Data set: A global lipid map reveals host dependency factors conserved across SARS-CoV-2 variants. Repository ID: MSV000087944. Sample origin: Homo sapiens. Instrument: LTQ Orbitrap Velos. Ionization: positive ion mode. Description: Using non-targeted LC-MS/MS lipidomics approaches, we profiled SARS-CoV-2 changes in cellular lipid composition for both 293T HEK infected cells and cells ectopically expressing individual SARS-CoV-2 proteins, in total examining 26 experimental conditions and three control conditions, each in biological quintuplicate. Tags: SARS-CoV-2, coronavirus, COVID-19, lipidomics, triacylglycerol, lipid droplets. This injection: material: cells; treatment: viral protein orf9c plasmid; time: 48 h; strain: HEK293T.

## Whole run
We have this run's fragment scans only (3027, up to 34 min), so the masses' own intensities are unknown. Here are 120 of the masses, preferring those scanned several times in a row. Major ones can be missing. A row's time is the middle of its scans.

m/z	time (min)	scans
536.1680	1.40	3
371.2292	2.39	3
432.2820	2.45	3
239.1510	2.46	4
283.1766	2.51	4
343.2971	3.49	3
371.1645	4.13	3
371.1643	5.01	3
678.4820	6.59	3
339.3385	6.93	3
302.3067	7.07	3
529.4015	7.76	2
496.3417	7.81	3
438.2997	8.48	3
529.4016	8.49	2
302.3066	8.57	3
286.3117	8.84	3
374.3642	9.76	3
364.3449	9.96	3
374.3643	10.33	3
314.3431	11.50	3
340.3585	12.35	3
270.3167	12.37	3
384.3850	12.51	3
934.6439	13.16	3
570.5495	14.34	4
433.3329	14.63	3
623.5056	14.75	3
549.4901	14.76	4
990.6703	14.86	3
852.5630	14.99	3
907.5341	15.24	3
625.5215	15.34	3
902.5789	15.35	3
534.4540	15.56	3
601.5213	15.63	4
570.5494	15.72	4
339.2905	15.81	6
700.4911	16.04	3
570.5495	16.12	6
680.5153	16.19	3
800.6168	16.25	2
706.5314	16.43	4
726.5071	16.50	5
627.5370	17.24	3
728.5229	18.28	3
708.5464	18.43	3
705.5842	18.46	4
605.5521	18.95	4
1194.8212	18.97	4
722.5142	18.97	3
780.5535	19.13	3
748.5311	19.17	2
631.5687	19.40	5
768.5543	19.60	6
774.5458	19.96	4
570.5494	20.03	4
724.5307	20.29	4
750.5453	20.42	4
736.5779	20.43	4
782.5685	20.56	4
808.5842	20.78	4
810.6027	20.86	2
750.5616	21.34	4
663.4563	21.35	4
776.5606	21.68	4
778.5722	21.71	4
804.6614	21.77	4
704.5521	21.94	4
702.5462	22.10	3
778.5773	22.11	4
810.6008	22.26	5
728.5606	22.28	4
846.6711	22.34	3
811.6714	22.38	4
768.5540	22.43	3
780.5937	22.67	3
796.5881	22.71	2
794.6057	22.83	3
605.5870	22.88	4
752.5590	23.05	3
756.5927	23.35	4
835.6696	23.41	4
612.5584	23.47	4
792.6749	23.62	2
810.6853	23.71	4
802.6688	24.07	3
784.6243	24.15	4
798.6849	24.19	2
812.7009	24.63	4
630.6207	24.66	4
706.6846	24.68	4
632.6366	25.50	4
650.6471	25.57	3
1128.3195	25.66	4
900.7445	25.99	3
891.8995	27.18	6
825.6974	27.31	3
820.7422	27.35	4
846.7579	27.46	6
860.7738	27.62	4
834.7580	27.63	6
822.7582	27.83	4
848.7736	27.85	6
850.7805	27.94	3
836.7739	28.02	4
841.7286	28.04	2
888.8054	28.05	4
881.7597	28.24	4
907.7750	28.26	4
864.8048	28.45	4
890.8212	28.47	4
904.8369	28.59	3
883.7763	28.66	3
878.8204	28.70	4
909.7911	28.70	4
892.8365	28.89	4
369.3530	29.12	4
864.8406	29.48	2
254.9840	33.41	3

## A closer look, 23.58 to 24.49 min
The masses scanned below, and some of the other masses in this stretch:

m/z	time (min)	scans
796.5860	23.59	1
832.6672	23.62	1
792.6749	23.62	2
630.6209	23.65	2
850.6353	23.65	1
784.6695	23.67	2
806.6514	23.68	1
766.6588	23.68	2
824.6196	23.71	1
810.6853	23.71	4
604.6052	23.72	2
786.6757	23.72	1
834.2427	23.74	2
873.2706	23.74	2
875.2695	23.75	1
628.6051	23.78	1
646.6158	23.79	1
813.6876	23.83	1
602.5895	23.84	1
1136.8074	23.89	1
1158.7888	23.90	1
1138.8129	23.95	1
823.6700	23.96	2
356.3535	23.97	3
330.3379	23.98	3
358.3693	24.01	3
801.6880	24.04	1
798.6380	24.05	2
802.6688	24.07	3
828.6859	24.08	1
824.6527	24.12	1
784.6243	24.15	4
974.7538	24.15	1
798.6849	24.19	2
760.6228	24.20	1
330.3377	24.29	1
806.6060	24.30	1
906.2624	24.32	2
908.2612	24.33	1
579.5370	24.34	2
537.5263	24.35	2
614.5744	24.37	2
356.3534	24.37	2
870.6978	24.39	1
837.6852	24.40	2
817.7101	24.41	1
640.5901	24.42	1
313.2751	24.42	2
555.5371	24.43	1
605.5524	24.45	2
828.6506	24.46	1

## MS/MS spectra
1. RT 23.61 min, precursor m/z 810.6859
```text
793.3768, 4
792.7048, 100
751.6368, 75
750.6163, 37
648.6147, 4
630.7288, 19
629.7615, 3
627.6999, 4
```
Tentative composition C48H92NO8+. A better scan would help confirm this. Some main peaks are unassigned, so the spectrum may be mixed.

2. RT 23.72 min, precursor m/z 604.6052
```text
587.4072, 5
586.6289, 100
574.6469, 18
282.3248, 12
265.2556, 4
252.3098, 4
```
Tentative composition C40H78NO2+. A better scan would help confirm this. Some main peaks are unassigned, so the spectrum may be mixed.

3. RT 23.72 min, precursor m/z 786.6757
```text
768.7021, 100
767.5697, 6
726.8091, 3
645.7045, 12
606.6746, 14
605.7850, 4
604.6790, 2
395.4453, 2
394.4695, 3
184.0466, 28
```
Tentative composition C46H90NO8+. The selected precursor is its M+2 isotope peak.

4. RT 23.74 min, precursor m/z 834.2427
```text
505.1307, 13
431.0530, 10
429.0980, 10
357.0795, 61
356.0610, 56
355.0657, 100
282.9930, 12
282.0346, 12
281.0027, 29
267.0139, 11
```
Likely siloxane background ion. A better scan would help confirm this.

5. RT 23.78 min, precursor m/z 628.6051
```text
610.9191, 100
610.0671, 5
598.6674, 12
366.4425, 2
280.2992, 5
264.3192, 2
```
Composition C42H78NO2+; not identified further. A better scan would help confirm this. Some main peaks are unassigned, so the spectrum may be mixed.

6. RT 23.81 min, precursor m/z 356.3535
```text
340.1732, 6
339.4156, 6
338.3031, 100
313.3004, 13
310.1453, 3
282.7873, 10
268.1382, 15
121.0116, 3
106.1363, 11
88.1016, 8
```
Composition C22H46NO2+; not identified further. Some main peaks are unassigned, so the spectrum may be mixed.

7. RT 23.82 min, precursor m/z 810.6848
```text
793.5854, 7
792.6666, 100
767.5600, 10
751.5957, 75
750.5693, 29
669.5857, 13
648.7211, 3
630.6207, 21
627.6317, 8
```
Tentative composition C48H92NO8+.

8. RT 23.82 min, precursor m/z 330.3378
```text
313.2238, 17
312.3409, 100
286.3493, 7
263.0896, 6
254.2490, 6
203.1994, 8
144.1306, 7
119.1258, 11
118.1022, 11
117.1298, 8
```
Tentative composition C20H44NO2+. Some main peaks are unassigned, so the spectrum may be mixed.

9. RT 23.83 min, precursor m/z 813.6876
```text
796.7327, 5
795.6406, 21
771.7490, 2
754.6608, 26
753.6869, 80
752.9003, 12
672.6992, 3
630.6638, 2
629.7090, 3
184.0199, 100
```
Tentative composition C47H94N2O6P+. A better scan would help confirm this.

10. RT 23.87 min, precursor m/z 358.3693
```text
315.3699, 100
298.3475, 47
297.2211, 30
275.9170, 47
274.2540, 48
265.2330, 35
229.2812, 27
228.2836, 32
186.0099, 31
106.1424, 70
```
Composition C22H48NO2+; not identified further. Some main peaks are unassigned, so the spectrum may be mixed.

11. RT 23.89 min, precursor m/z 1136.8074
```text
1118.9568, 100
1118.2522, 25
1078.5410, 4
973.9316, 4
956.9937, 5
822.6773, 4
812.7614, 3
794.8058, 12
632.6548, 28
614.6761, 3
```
Tentative composition C60H114NO18+. A better scan would help confirm this. Some main peaks are unassigned, so the spectrum may be mixed.

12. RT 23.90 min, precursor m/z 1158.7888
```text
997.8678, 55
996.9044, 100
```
Tentative composition C60H113NNaO18+. Another ion of the same compound would help confirm this.

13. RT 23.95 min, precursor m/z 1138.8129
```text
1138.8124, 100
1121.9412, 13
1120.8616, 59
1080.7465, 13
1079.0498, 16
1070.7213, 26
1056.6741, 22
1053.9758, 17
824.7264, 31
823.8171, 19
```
Tentative composition C60H114NO18+. The selected precursor is its M+2 isotope peak.

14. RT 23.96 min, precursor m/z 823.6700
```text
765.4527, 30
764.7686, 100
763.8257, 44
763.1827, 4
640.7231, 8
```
Composition C46H93N2NaO6P+; not identified further. A better scan would help confirm this. Some main peaks are unassigned, so the spectrum may be mixed.

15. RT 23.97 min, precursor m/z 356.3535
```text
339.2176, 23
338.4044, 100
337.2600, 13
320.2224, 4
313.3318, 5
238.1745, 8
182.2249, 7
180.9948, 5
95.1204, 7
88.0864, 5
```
Composition C22H46NO2+; not identified further. Some main peaks are unassigned, so the spectrum may be mixed.

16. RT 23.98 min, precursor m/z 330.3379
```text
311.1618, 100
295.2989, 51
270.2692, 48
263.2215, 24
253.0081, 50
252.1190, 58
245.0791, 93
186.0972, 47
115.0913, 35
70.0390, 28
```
Tentative composition C20H44NO2+. Some main peaks are unassigned, so the spectrum may be mixed.

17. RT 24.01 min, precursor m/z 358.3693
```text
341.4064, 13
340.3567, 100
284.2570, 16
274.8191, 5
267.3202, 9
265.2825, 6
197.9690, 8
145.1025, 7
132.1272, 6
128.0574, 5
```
Tentative composition C22H48NO2+.

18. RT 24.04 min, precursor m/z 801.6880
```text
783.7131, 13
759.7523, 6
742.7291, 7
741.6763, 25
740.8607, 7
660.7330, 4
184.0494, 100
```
Tentative composition C46H94N2O6P+. A better scan would help confirm this.

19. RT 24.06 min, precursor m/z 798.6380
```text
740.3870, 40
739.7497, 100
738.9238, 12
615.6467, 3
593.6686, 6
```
Tentative composition C44H90NNaO7P+. A better scan would help confirm this. Some main peaks are unassigned, so the spectrum may be mixed.

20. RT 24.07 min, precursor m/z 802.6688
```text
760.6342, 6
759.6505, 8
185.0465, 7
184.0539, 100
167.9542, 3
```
Likely formula C46H92NO7P ([M+H]+, ion C46H93NO7P+). Class: Glycerophospholipids. A better scan would help confirm this.

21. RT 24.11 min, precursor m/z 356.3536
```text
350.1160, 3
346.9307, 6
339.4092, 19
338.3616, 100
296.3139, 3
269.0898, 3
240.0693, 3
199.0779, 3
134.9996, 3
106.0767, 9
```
Composition C22H46NO2+; not identified further. Some main peaks are unassigned, so the spectrum may be mixed.

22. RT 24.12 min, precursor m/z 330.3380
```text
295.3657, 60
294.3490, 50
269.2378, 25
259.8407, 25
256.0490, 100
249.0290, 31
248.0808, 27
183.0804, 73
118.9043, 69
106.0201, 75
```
Composition C20H44NO2+; not identified further. Some main peaks are unassigned, so the spectrum may be mixed.

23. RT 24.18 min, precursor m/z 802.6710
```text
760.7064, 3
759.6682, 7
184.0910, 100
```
Tentative composition C46H93NO7P+. A better scan would help confirm this.

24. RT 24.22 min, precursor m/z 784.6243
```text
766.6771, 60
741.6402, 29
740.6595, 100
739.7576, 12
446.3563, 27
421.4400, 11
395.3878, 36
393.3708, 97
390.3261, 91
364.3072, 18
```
Tentative composition C45H87NO7P+. A better scan would help confirm this.

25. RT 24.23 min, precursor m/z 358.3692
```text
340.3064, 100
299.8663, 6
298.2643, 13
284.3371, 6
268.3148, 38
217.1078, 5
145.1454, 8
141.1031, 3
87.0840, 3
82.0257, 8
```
Composition C22H48NO2+; not identified further. Some main peaks are unassigned, so the spectrum may be mixed.

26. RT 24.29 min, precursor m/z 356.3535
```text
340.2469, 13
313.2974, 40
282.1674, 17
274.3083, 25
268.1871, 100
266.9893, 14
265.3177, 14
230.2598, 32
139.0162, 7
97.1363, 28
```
Composition C22H46NO2+; not identified further. Some main peaks are unassigned, so the spectrum may be mixed.

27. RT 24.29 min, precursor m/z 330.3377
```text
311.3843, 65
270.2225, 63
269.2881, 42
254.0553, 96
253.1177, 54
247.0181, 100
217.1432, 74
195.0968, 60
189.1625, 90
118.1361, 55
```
Tentative composition C20H44NO2+. Some main peaks are unassigned, so the spectrum may be mixed.

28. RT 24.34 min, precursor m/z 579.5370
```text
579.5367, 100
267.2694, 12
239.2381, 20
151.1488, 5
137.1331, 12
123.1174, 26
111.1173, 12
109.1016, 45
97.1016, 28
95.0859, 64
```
Tentative composition C37H71O4+.
Peak assignments:
- m/z 579.5367 C37H71O4+ (precursor)
- m/z 267.2694 C18H35O+
- m/z 239.2381 C16H31O+
- m/z 151.1488 C11H19+
- m/z 137.1331 C10H17+
- m/z 123.1174 C9H15+
- m/z 111.1173 C8H15+
- m/z 109.1016 C8H13+
- m/z 97.1016 C7H13+
- m/z 95.0859 C7H11+

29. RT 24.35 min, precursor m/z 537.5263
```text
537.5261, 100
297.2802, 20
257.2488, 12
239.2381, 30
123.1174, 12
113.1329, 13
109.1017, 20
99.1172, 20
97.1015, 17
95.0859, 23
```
Tentative formulas, best first: C35H69O3+, score 0.89. Top candidate: [M+H]+ of C35H68O3. Assuming C35H69O3+: assigned ions: 297.2802 C19H37O2+, 257.2488 C16H33O2+, 239.2381 C16H31O+, 123.1174 C9H15+, 113.1329 C8H17+, 109.1017 C8H13+, 99.1172 C7H15+, 97.1015 C7H13+, 95.0859 C7H11+.

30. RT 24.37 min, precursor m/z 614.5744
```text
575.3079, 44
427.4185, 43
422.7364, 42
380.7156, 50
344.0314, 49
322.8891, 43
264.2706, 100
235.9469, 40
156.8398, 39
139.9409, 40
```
Tentative composition C37H76NO5+.

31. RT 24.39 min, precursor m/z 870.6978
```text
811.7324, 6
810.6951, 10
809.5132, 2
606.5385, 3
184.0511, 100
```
Tentative composition C50H97NO8P+. A better scan would help confirm this.

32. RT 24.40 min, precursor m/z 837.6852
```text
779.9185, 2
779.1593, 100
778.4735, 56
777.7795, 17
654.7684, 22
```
Composition C47H95N2NaO6P+; not identified further. A better scan would help confirm this. Some main peaks are unassigned, so the spectrum may be mixed.

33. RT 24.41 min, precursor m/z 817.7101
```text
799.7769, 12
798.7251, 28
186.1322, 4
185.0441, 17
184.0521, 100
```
Tentative composition C47H96N2O6P+. The selected precursor is its M+2 isotope peak.

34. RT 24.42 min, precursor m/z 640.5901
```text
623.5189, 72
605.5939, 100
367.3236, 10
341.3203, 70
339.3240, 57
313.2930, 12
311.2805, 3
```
Tentative composition C39H78NO5+. Some main peaks are unassigned, so the spectrum may be mixed.

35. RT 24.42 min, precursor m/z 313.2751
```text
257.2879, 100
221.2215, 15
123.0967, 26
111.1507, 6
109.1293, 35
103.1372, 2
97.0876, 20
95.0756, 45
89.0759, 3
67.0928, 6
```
Tentative composition C19H37O3+. A better scan would help confirm this. Some main peaks are unassigned, so the spectrum may be mixed.

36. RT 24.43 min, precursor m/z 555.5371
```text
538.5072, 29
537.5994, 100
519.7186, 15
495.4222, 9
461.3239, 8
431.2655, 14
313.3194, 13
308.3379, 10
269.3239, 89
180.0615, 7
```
Tentative composition C35H71O4+. Another ion of the same compound would help confirm this. Some main peaks are unassigned, so the spectrum may be mixed.

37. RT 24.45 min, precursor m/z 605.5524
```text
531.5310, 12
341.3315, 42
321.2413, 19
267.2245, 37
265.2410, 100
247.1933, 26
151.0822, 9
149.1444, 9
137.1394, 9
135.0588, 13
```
Composition C39H73O4+; not identified further. A better scan would help confirm this. Some main peaks are unassigned, so the spectrum may be mixed.

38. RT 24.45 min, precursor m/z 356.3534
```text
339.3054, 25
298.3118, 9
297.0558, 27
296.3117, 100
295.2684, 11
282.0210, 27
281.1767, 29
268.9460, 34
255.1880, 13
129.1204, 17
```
Tentative composition C22H46NO2+. Some main peaks are unassigned, so the spectrum may be mixed.

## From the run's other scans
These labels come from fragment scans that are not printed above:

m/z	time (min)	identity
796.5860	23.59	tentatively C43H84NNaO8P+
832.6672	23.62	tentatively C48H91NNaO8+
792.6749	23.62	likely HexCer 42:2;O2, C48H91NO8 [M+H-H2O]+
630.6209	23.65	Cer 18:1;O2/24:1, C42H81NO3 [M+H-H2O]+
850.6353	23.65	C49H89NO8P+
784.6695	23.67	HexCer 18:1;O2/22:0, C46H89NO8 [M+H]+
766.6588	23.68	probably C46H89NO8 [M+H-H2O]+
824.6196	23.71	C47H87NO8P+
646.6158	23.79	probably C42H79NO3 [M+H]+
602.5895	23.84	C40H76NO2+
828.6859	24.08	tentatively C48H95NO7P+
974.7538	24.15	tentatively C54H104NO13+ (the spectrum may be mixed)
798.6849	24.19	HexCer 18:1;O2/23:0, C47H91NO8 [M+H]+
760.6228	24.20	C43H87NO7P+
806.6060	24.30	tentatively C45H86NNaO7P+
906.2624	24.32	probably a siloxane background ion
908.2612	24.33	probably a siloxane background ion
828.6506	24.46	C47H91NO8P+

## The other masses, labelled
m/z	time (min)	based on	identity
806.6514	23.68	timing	probably [M+Na]+ of the molecule that gives 784.6695 (HexCer 18:1;O2/22:0)
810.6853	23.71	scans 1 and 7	tentatively C48H92NO8+ (the spectrum may be mixed)
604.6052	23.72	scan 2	tentatively C40H78NO2+ (the spectrum may be mixed)
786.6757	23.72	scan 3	perhaps an isotope peak of C46H90NO8+
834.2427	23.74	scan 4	probably a siloxane background ion
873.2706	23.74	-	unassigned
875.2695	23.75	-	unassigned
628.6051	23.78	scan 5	probably C42H78NO2+ (the spectrum may be mixed)
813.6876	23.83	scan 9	tentatively C47H94N2O6P+
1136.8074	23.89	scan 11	tentatively C60H114NO18+ (the spectrum may be mixed)
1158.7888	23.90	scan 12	tentatively C60H113NNaO18+
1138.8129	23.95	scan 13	perhaps an isotope peak of C60H114NO18+
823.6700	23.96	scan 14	probably C46H93N2NaO6P+ (the spectrum may be mixed)
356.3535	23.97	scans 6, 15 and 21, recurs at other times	probably C22H46NO2+ (the spectrum may be mixed) (perhaps background, or a peak's tail)
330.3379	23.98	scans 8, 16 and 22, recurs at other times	tentatively C20H44NO2+ (the spectrum may be mixed) (perhaps background, or a peak's tail)
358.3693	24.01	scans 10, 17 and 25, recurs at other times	probably C22H48NO2+ (the spectrum may be mixed) (perhaps background, or a peak's tail)
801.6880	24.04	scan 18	tentatively C46H94N2O6P+
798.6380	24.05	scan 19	tentatively C44H90NNaO7P+ (the spectrum may be mixed)
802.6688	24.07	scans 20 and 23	probably C46H92NO7P [M+H]+
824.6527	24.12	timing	probably [M+Na]+ of the molecule that gives 802.6688 (C46H92NO7P)
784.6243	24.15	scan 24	tentatively C45H87NO7P+
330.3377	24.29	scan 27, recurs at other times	tentatively C20H44NO2+ (the spectrum may be mixed) (perhaps background, or a peak's tail)
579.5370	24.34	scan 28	tentatively C37H71O4+
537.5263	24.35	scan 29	unassigned
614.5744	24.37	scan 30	tentatively C37H76NO5+
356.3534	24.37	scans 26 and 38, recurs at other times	probably C22H46NO2+ (the spectrum may be mixed) (perhaps background, or a peak's tail)
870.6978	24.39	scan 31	tentatively C50H97NO8P+
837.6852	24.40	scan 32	probably C47H95N2NaO6P+ (the spectrum may be mixed)
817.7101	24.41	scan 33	perhaps an isotope peak of C47H96N2O6P+
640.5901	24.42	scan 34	tentatively C39H78NO5+ (the spectrum may be mixed)
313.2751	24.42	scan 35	tentatively C19H37O3+ (the spectrum may be mixed)
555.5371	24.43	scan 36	tentatively C35H71O4+ (the spectrum may be mixed)
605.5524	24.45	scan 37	probably C39H73O4+ (the spectrum may be mixed)

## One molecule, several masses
- At 23.67 min, 2 masses probably come from one molecule, HexCer 18:1;O2/22:0 (C46H89NO8): 784.6695 [M+H]+ and 806.6514 [M+Na]+.
- At 24.07 min, 2 masses probably come from one molecule, C46H92NO7P: 802.6688 [M+H]+ and 824.6527 [M+Na]+.